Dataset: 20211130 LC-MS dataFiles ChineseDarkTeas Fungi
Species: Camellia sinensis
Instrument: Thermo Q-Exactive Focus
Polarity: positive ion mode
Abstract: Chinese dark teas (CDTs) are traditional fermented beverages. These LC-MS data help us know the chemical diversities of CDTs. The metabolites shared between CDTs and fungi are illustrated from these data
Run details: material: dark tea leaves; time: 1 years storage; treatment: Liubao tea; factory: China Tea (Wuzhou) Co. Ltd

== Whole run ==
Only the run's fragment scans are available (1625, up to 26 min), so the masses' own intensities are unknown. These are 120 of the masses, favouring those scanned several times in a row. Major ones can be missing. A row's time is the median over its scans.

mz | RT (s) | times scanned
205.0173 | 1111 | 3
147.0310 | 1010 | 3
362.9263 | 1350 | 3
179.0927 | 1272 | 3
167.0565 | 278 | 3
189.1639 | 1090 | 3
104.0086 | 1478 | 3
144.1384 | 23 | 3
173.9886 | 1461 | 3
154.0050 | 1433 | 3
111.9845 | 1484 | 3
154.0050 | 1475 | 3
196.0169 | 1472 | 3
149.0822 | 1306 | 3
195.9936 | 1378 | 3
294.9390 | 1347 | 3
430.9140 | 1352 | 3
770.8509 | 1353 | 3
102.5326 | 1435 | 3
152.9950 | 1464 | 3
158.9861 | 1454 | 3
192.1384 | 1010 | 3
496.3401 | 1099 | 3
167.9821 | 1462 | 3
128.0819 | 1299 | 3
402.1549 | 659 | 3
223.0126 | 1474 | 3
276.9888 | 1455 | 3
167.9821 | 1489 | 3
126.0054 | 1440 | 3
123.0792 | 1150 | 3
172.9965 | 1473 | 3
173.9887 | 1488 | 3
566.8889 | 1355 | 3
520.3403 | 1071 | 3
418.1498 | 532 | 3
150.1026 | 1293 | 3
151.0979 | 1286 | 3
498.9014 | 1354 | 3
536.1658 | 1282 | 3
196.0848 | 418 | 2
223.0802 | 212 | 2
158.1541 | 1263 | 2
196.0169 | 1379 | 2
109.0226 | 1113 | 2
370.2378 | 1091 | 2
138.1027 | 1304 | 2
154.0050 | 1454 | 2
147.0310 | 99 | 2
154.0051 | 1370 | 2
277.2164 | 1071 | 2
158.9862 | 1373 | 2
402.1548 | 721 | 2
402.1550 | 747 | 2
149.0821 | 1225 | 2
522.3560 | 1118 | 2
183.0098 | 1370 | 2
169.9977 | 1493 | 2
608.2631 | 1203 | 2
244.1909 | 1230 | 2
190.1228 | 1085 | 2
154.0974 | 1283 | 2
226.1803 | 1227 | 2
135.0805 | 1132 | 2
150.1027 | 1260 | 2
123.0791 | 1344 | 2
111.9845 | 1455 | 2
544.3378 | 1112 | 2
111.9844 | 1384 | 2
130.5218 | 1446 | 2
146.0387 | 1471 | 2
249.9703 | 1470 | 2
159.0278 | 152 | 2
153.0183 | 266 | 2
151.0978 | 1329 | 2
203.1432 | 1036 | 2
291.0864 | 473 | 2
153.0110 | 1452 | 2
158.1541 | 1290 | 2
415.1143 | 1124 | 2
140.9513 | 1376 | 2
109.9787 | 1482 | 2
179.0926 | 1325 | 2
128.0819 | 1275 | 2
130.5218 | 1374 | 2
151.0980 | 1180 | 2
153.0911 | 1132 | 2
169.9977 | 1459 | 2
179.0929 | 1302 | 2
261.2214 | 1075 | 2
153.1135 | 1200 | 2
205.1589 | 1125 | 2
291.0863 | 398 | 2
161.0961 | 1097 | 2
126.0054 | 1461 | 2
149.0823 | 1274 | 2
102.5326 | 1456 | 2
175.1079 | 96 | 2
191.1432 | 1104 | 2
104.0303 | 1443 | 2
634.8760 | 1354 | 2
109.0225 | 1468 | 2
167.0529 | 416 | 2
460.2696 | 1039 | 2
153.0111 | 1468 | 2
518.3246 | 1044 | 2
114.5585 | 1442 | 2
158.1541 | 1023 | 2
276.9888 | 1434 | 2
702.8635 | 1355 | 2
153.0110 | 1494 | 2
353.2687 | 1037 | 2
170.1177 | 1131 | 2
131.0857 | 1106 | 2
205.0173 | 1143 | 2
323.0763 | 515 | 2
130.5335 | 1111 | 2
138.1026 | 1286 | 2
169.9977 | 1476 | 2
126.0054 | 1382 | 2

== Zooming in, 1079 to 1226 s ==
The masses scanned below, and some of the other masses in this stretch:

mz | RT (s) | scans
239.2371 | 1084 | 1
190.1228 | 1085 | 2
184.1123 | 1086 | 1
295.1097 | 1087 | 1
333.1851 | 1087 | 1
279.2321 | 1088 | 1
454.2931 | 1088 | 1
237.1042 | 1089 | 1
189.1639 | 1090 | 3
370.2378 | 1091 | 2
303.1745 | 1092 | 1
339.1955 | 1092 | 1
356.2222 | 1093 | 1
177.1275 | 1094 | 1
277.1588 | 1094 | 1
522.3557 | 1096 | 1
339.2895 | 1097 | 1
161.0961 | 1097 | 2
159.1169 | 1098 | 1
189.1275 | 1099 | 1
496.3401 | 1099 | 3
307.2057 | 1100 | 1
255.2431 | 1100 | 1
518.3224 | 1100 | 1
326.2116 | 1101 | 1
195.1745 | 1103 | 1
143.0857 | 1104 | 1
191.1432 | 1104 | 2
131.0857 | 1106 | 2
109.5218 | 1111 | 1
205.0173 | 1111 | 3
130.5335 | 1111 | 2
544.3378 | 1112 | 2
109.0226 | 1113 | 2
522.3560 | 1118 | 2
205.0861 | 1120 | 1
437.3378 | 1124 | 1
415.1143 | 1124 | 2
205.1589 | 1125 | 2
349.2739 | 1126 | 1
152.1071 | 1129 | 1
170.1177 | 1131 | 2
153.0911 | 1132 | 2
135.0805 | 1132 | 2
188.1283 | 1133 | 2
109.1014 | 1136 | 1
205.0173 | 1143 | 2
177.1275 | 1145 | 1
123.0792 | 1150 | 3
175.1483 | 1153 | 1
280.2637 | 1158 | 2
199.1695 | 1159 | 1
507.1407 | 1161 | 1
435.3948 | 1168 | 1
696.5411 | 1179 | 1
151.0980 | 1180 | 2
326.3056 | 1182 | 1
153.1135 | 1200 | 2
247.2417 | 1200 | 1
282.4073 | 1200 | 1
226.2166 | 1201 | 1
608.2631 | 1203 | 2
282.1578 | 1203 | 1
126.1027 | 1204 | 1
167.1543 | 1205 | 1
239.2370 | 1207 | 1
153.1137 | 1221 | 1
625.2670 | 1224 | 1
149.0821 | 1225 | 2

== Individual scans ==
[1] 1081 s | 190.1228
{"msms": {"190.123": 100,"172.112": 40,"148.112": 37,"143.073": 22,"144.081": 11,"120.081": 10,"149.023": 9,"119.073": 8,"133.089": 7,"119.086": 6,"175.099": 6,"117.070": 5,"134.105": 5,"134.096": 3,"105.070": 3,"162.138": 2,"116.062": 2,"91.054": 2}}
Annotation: C12H16NO+; most likely C12H15NO as [M+H]+. No structure assigned.
Peak formulas, by exact mass:
- m/z 190.123 C12H16NO+ (precursor)
- m/z 175.099 C11H13NO+•
- m/z 172.112 C12H14N+ (loss of H2O)
- m/z 148.112 C10H14N+ (loss of C2H2O)
- m/z 144.081 C10H10N+ (loss of C2H6O)
- m/z 143.073 C10H9N+•
- m/z 134.096 C9H12N+ (loss of C3H4O)
- m/z 120.081 C8H10N+ (loss of C4H6O)
- m/z 119.086 C9H11+ (loss of C3H5NO)
- m/z 119.073 C8H9N+•
- m/z 117.070 C9H9+ (loss of C3H7NO)
- m/z 105.070 C8H9+ (loss of C4H7NO)
- m/z 91.054 C7H7+ (loss of C5H9NO)

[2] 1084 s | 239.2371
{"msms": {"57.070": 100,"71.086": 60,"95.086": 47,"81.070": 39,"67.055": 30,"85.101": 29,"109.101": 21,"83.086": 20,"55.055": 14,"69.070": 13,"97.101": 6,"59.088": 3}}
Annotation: Ion formula C16H31O+; adduct and structure open. Likely class: Fatty Acyls.
Peak formulas, by exact mass:
- m/z 109.101 C8H13+
- m/z 97.101 C7H13+
- m/z 95.086 C7H11+
- m/z 85.101 C6H13+
- m/z 83.086 C6H11+
- m/z 81.070 C6H9+
- m/z 71.086 C5H11+
- m/z 69.070 C5H9+
- m/z 67.055 C5H7+
- m/z 57.070 C4H9+
- m/z 55.055 C4H7+

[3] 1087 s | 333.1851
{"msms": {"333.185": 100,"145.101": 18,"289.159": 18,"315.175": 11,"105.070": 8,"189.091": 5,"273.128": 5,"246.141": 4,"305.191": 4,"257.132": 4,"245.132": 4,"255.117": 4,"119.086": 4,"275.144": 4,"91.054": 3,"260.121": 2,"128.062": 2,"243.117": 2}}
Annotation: Ion formula C23H25O2+; adduct and structure open.
Peak formulas, by exact mass:
- m/z 333.185 C23H25O2+ (precursor)
- m/z 315.175 C23H23O+ (loss of H2O)
- m/z 305.191 C22H25O+ (loss of CO)
- m/z 289.159 C21H21O+ (loss of C2H4O)
- m/z 275.144 C20H19O+ (loss of C3H6O)
- m/z 273.128 C20H17O+ (loss of C3H8O)
- m/z 257.132 C20H17+ (loss of C3H8O2)
- m/z 255.117 C20H15+
- m/z 246.141 C19H18+•
- m/z 245.132 C19H17+ (loss of C4H8O2)
- m/z 243.117 C19H15+ (loss of C4H10O2)
- m/z 189.091 C12H13O2+
- m/z 145.101 C11H13+
- m/z 128.062 C10H8+•
- m/z 119.086 C9H11+
- m/z 105.070 C8H9+
- m/z 91.054 C7H7+

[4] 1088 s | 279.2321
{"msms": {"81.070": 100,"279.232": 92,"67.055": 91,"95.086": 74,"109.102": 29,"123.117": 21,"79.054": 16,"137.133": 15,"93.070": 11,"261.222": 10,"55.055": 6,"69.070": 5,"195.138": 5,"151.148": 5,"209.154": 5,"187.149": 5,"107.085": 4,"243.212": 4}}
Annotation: Ion formula C18H31O2+; adduct and structure open. Likely class: Fatty Acyls.
Peak formulas, by exact mass:
- m/z 279.232 C18H31O2+ (precursor)
- m/z 261.222 C18H29O+ (loss of H2O)
- m/z 243.212 C18H27+ (loss of 2 H2O)
- m/z 209.154 C13H21O2+ (loss of C5H10)
- m/z 195.138 C12H19O2+ (loss of C6H12)
- m/z 151.148 C11H19+
- m/z 137.133 C10H17+
- m/z 123.117 C9H15+
- m/z 109.102 C8H13+
- m/z 107.085 C8H11+
- m/z 95.086 C7H11+
- m/z 93.070 C7H9+
- m/z 81.070 C6H9+
- m/z 79.054 C6H7+
- m/z 69.070 C5H9+
- m/z 67.055 C5H7+
- m/z 55.055 C4H7+

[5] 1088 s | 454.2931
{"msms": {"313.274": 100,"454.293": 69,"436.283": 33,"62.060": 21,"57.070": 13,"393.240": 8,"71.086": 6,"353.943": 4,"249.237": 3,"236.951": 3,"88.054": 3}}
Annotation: LPE 16:0, C21H44NO7P, [M+H]+; lysophosphatidylethanolamine by its class-specific fragments. Branching and the place of the chain on the backbone are not determined.
Peak formulas, by exact mass:
- m/z 454.293 C21H45NO7P+ (precursor)
- m/z 436.283 C21H43NO6P+ (loss of H2O)
- m/z 393.240 C19H38O6P+ (loss of C2H7NO)
- m/z 313.274 C19H37O3+
- m/z 71.086 C5H11+
- m/z 62.060 C2H8NO+
- m/z 57.070 C4H9+

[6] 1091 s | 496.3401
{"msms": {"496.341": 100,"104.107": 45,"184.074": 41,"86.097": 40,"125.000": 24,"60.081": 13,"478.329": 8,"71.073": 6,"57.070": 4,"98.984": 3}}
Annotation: Fragments are those of a lysophosphatidylcholine. Mass fits LPC 16:0, C24H50NO7P, as [M+H]+.
Peak formulas, by exact mass:
- m/z 496.341 C24H51NO7P+ (precursor)
- m/z 478.329 C24H49NO6P+ (loss of H2O)
- m/z 184.074 C5H15NO4P+
- m/z 125.000 C2H6O4P+
- m/z 104.107 C5H14NO+
- m/z 98.984 H4O4P+
- m/z 86.097 C5H12N+
- m/z 60.081 C3H10N+
- m/z 57.070 C4H9+

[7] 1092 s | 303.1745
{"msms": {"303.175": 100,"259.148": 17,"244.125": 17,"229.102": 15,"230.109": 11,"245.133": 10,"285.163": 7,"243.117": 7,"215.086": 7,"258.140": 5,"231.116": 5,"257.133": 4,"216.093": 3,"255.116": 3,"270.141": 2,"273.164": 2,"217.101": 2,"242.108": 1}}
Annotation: Ion formula C22H23O+; adduct and structure open.
Peak formulas, by exact mass:
- m/z 303.175 C22H23O+ (precursor)
- m/z 285.163 C22H21+ (loss of H2O)
- m/z 273.164 C21H21+ (loss of CH2O)
- m/z 270.141 C21H18+•
- m/z 259.148 C20H19+ (loss of C2H4O)
- m/z 258.140 C20H18+•
- m/z 257.133 C20H17+ (loss of C2H6O)
- m/z 255.116 C20H15+
- m/z 245.133 C19H17+ (loss of C3H6O)
- m/z 244.125 C19H16+•
- m/z 243.117 C19H15+ (loss of C3H8O)
- m/z 231.116 C18H15+ (loss of C4H8O)
- m/z 230.109 C18H14+•
- m/z 229.102 C18H13+ (loss of C4H10O)
- m/z 217.101 C17H13+ (loss of C5H10O)
- m/z 216.093 C17H12+•
- m/z 215.086 C17H11+ (loss of C5H12O)

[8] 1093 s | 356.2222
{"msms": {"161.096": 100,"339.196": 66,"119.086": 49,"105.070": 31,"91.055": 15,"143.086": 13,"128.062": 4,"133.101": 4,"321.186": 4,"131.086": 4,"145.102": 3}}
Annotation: Ion formula C22H30NO3+; adduct and structure open.
Peak formulas, by exact mass:
- m/z 339.196 C22H27O3+ (loss of NH3)
- m/z 161.096 C11H13O+
- m/z 143.086 C11H11+
- m/z 133.101 C10H13+
- m/z 119.086 C9H11+
- m/z 105.070 C8H9+
- m/z 91.055 C7H7+

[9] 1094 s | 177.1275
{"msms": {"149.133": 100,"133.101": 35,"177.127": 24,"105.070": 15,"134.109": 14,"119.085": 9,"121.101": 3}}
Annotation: Ion formula C12H17O+; adduct and structure open. Likely class: Benzene and substituted derivatives.
Peak formulas, by exact mass:
- m/z 177.127 C12H17O+ (precursor)
- m/z 149.133 C11H17+ (loss of CO)
- m/z 134.109 C10H14+•
- m/z 133.101 C10H13+ (loss of C2H4O)
- m/z 119.085 C9H11+ (loss of C3H6O)
- m/z 105.070 C8H9+ (loss of C4H8O)

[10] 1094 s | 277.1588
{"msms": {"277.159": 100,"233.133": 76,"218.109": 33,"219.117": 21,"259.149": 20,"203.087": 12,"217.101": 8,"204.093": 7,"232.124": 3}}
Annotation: Ion formula C20H21O+; adduct and structure open.
Peak formulas, by exact mass:
- m/z 277.159 C20H21O+ (precursor)
- m/z 259.149 C20H19+ (loss of H2O)
- m/z 233.133 C18H17+ (loss of C2H4O)
- m/z 219.117 C17H15+ (loss of C3H6O)
- m/z 218.109 C17H14+•
- m/z 217.101 C17H13+ (loss of C3H8O)
- m/z 203.087 C16H11+ (loss of C4H10O)

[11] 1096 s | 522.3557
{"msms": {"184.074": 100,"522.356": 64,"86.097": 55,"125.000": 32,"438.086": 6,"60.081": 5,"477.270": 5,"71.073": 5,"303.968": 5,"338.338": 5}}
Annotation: Ion formula C26H53NO7P+; adduct and structure open. Likely class: Glycerophospholipids.
Peak formulas, by exact mass:
- m/z 522.356 C26H53NO7P+ (precursor)
- m/z 184.074 C5H15NO4P+
- m/z 125.000 C2H6O4P+
- m/z 86.097 C5H12N+
- m/z 60.081 C3H10N+

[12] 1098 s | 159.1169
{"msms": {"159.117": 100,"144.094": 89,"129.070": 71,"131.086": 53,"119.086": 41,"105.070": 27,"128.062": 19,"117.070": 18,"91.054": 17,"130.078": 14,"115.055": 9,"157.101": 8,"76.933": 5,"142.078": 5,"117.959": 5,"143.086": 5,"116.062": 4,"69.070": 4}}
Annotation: Ion formula C12H15+; adduct and structure open.
Peak formulas, by exact mass:
- m/z 159.117 C12H15+ (precursor)
- m/z 144.094 C11H12+•
- m/z 143.086 C11H11+ (loss of CH4)
- m/z 131.086 C10H11+ (loss of C2H4)
- m/z 130.078 C10H10+•
- m/z 129.070 C10H9+ (loss of C2H6)
- m/z 119.086 C9H11+ (loss of C3H4)
- m/z 117.070 C9H9+ (loss of C3H6)
- m/z 115.055 C9H7+ (loss of C3H8)
- m/z 105.070 C8H9+ (loss of C4H6)
- m/z 91.054 C7H7+ (loss of C5H8)

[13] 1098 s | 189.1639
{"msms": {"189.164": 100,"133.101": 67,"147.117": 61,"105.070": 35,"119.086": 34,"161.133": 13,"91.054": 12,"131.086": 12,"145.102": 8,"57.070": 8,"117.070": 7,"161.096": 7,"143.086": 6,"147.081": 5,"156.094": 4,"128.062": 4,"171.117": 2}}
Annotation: Ion formula C14H21+; adduct and structure open.
Peak formulas, by exact mass:
- m/z 189.164 C14H21+ (precursor)
- m/z 161.133 C12H17+ (loss of C2H4)
- m/z 147.117 C11H15+ (loss of C3H6)
- m/z 145.102 C11H13+ (loss of C3H8)
- m/z 133.101 C10H13+ (loss of C4H8)
- m/z 131.086 C10H11+ (loss of C4H10)
- m/z 119.086 C9H11+ (loss of C5H10)
- m/z 117.070 C9H9+ (loss of C5H12)
- m/z 105.070 C8H9+ (loss of C6H12)
- m/z 91.054 C7H7+ (loss of C7H14)
- m/z 57.070 C4H9+

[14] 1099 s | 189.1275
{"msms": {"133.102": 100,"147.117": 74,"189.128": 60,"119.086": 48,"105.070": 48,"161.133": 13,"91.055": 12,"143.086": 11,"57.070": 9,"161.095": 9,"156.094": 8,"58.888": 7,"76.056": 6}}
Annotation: Ion formula C13H17O+; adduct and structure open.
Peak formulas, by exact mass:
- m/z 189.128 C13H17O+ (precursor)
- m/z 161.133 C12H17+ (loss of CO)
- m/z 147.117 C11H15+ (loss of C2H2O)
- m/z 143.086 C11H11+ (loss of C2H6O)
- m/z 133.102 C10H13+ (loss of C3H4O)
- m/z 119.086 C9H11+ (loss of C4H6O)
- m/z 105.070 C8H9+ (loss of C5H8O)
- m/z 91.055 C7H7+ (loss of C6H10O)
- m/z 57.070 C4H9+

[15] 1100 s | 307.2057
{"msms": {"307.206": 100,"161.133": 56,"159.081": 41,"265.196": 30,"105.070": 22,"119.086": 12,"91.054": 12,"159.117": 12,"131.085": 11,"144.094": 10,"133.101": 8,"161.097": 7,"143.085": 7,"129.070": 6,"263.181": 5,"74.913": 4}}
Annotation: Ion formula C22H27O+; adduct and structure open.
Peak formulas, by exact mass:
- m/z 307.206 C22H27O+ (precursor)
- m/z 265.196 C20H25+ (loss of C2H2O)
- m/z 161.133 C12H17+
- m/z 161.097 C11H13O+
- m/z 159.117 C12H15+
- m/z 159.081 C11H11O+
- m/z 144.094 C11H12+•
- m/z 143.085 C11H11+
- m/z 133.101 C10H13+
- m/z 131.085 C10H11+
- m/z 129.070 C10H9+
- m/z 119.086 C9H11+
- m/z 105.070 C8H9+
- m/z 91.054 C7H7+

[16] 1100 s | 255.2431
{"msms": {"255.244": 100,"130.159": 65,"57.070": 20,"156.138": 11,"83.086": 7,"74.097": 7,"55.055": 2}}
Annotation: C15H31N2O+; most likely C15H30N2O as [M+H]+. No structure assigned. Likely class: Organic carbonic acids and derivatives.
Peak formulas, by exact mass:
- m/z 255.244 C15H31N2O+ (precursor)
- m/z 156.138 C9H18NO+ (loss of C6H13N)
- m/z 130.159 C8H20N+
- m/z 83.086 C6H11+
- m/z 74.097 C4H12N+
- m/z 57.070 C4H9+
Possible structures for C15H30N2O [M+H]+ (probability):
- 32% 1,1-dibutyl-3-cyclohexylurea, CCCCN(CCCC)C(=O)NC1CCCCC1
- 17% 3-cyclohexyl-1,1-bis(2-methylpropyl)urea, CC(C)CN(CC(C)C)C(=O)NC1CCCCC1
- 51% none of these

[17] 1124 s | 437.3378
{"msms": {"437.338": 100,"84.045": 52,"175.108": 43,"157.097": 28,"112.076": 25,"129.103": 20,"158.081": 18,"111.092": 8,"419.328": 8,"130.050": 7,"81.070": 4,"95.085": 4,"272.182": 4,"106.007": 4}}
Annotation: C25H45N2O4+; most likely C25H44N2O4 as [M+H]+. No structure assigned. Likely class: Carboxylic acids and derivatives.
Peak formulas, by exact mass:
- m/z 437.338 C25H45N2O4+ (precursor)
- m/z 419.328 C25H43N2O3+ (loss of H2O)
- m/z 175.108 C7H15N2O3+
- m/z 158.081 C7H12NO3+
- m/z 157.097 C7H13N2O2+
- m/z 130.050 C5H8NO3+
- m/z 129.103 C6H13N2O+
- m/z 112.076 C6H10NO+
- m/z 111.092 C6H11N2+
- m/z 95.085 C7H11+
- m/z 84.045 C4H6NO+
- m/z 81.070 C6H9+

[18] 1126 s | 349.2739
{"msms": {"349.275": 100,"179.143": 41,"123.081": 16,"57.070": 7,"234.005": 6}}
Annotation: Ion formula C22H37O3+; adduct and structure open.
Peak formulas, by exact mass:
- m/z 349.275 C22H37O3+ (precursor)
- m/z 179.143 C12H19O+
- m/z 123.081 C8H11O+
- m/z 57.070 C4H9+
Possible structures (probability):
- 27% 12,15-Epoxy-13,14-dimethyleicosa-10,12,14-trienoic acid, CCCCCc1oc(C=CCCCCCCCCC(=O)O)c(C)c1C as [M+H]+
- 3% Amphidinin A, C=C(C)CC=CC1OC(C)(CC(=C)C(C)CC(O)CC(O)CO)CC1C as [M+H-H2O]+
- 70% none of these

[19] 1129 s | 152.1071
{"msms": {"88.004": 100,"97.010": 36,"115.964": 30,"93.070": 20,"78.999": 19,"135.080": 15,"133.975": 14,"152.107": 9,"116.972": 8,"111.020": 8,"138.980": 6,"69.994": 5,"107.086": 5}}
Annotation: Tentative composition C9H14NO+. Some main peaks are unassigned, so the spectrum may be mixed.

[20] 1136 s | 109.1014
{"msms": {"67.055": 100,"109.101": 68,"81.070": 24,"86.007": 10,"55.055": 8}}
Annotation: Ion formula C8H13+; adduct and structure open.
Peak formulas, by exact mass:
- m/z 109.101 C8H13+ (precursor)
- m/z 81.070 C6H9+ (loss of C2H4)
- m/z 67.055 C5H7+ (loss of C3H6)
- m/z 55.055 C4H7+ (loss of C4H6)

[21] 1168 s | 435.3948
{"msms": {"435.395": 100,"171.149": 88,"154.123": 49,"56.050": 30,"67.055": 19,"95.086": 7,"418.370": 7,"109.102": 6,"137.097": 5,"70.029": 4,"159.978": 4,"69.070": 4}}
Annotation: Ion formula C27H51N2O2+; adduct and structure open.
Peak formulas, by exact mass:
- m/z 435.395 C27H51N2O2+ (precursor)
- m/z 418.370 C27H48NO2+ (loss of NH3)
- m/z 171.149 C9H19N2O+
- m/z 154.123 C9H16NO+
- m/z 137.097 C9H13O+
- m/z 109.102 C8H13+
- m/z 95.086 C7H11+
- m/z 70.029 C3H4NO+
- m/z 69.070 C5H9+
- m/z 67.055 C5H7+
- m/z 56.050 C3H6N+

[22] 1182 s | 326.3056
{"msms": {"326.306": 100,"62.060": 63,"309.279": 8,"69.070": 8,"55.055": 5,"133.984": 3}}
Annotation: Fragments are those of a N-acylethanolamine. Mass fits NAE 18:1, C20H39NO2, as [M+H]+. The chain is known only by its carbons and double bonds.
Peak formulas, by exact mass:
- m/z 326.306 C20H40NO2+ (precursor)
- m/z 309.279 C20H37O2+ (loss of NH3)
- m/z 69.070 C5H9+
- m/z 62.060 C2H8NO+
- m/z 55.055 C4H7+

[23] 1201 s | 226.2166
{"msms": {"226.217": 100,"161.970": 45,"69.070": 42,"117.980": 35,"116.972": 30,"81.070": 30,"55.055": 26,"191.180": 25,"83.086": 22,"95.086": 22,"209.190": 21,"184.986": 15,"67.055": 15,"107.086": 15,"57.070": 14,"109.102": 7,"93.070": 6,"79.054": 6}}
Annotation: Tentative composition C14H28NO+.
Peak formulas, by exact mass:
- m/z 226.217 C14H28NO+ (precursor)
- m/z 209.190 C14H25O+ (loss of NH3)
- m/z 191.180 C14H23+ (loss of H2O + NH3)
- m/z 109.102 C8H13+
- m/z 107.086 C8H11+
- m/z 95.086 C7H11+
- m/z 93.070 C7H9+
- m/z 83.086 C6H11+
- m/z 81.070 C6H9+
- m/z 79.054 C6H7+
- m/z 69.070 C5H9+
- m/z 67.055 C5H7+
- m/z 57.070 C4H9+
- m/z 55.055 C4H7+

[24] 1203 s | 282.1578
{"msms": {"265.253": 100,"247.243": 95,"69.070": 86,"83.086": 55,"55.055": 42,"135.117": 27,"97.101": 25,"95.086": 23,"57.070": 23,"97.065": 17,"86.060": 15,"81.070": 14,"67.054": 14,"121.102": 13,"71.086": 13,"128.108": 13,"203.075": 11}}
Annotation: By mass alone: 135.117 C10H15+, 121.102 C9H13+, 97.101 C7H13+, 97.065 C6H9O+, 95.086 C7H11+, 86.060 C4H8NO+, 83.086 C6H11+, 81.070 C6H9+, 71.086 C5H11+, 69.070 C5H9+, 67.054 C5H7+, 57.070 C4H9+, 55.055 C4H7+. No confident formula. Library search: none.

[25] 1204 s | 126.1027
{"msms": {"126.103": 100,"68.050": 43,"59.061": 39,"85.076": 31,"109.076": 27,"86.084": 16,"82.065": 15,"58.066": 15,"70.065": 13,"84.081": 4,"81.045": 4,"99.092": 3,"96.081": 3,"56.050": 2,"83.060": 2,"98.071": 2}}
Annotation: Ion formula C6H12N3+; adduct and structure open.
Peak formulas, by exact mass:
- m/z 126.103 C6H12N3+ (precursor)
- m/z 109.076 C6H9N2+ (loss of NH3)
- m/z 99.092 C5H11N2+ (loss of HCN)
- m/z 98.071 C4H8N3+ (loss of C2H4)
- m/z 85.076 C4H9N2+ (loss of C2H3N)
- m/z 84.081 C5H10N+ (loss of CH2N2)
- m/z 83.060 C4H7N2+ (loss of C2H5N)
- m/z 82.065 C5H8N+ (loss of CH4N2)
- m/z 81.045 C4H5N2+ (loss of C2H7N)
- m/z 70.065 C4H8N+ (loss of C2H4N2)
- m/z 68.050 C4H6N+ (loss of C2H6N2)
- m/z 59.061 C2H7N2+ (loss of C4H5N)
- m/z 58.066 C3H8N+ (loss of C3H4N2)
- m/z 56.050 C3H6N+ (loss of C3H6N2)

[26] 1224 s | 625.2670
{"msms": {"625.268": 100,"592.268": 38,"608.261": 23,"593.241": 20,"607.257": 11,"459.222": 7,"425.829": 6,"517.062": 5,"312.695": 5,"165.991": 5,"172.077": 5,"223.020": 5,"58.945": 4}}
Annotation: Neutral losses: H2O to 607.257, CH4O to 593.241. No confident formula. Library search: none.

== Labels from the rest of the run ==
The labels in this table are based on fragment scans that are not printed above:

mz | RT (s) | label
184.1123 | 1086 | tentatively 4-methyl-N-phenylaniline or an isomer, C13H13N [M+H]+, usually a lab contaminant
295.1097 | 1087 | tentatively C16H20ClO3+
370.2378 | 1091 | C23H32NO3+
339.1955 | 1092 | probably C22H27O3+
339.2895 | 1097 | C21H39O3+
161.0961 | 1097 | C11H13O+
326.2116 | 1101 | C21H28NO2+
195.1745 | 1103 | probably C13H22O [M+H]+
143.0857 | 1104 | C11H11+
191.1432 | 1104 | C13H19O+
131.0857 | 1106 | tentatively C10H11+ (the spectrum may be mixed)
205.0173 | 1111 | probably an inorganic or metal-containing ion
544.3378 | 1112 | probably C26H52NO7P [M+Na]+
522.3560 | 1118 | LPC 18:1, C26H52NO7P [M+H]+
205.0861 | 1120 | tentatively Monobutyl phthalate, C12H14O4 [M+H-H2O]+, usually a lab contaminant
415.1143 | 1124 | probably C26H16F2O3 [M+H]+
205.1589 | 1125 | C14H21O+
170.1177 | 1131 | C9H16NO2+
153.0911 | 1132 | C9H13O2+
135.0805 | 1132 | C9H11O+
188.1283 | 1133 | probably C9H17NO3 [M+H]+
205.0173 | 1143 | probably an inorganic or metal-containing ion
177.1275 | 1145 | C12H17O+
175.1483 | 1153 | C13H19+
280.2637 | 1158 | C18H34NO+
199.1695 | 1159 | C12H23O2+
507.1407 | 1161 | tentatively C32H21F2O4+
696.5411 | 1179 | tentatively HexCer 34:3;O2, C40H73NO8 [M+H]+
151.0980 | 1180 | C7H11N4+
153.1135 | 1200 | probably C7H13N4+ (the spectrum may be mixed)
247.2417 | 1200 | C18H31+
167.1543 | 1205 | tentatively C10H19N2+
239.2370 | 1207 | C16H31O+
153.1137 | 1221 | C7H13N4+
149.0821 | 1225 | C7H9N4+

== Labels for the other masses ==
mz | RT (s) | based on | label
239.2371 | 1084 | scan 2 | C16H31O+
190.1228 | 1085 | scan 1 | probably C12H15NO [M+H]+
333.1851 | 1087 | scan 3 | C23H25O2+
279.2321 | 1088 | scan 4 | C18H31O2+
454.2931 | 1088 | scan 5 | LPE 16:0, C21H44NO7P [M+H]+
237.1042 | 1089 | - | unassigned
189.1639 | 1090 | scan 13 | C14H21+
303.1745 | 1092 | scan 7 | C22H23O+
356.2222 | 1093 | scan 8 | C22H30NO3+
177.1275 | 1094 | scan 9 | C12H17O+
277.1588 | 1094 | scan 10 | C20H21O+
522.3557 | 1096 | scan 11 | C26H53NO7P+
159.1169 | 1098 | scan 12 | C12H15+
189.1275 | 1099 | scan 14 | C13H17O+
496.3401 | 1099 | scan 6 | LPC 16:0, C24H50NO7P [M+H]+
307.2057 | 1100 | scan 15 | C22H27O+
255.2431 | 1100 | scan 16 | probably C15H30N2O [M+H]+
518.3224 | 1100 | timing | probably [M+Na]+ of the molecule that gives 496.3401 (LPC 16:0)
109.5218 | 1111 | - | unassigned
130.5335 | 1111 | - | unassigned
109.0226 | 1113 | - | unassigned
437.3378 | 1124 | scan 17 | probably C25H44N2O4 [M+H]+
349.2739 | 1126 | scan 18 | C22H37O3+
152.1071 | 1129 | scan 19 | tentatively C9H14NO+ (the spectrum may be mixed)
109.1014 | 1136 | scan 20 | C8H13+
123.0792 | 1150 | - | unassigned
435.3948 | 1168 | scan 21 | C27H51N2O2+
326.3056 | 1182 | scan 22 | NAE 18:1, C20H39NO2 [M+H]+
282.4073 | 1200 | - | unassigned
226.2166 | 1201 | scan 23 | tentatively C14H28NO+
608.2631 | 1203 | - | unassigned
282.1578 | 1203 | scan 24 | unassigned
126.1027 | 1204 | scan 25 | C6H12N3+
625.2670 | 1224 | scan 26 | unassigned

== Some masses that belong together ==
- At 1099 s, 2 masses probably come from one molecule, LPC 16:0 (C24H50NO7P): 496.3401 [M+H]+ and 518.3224 [M+Na]+.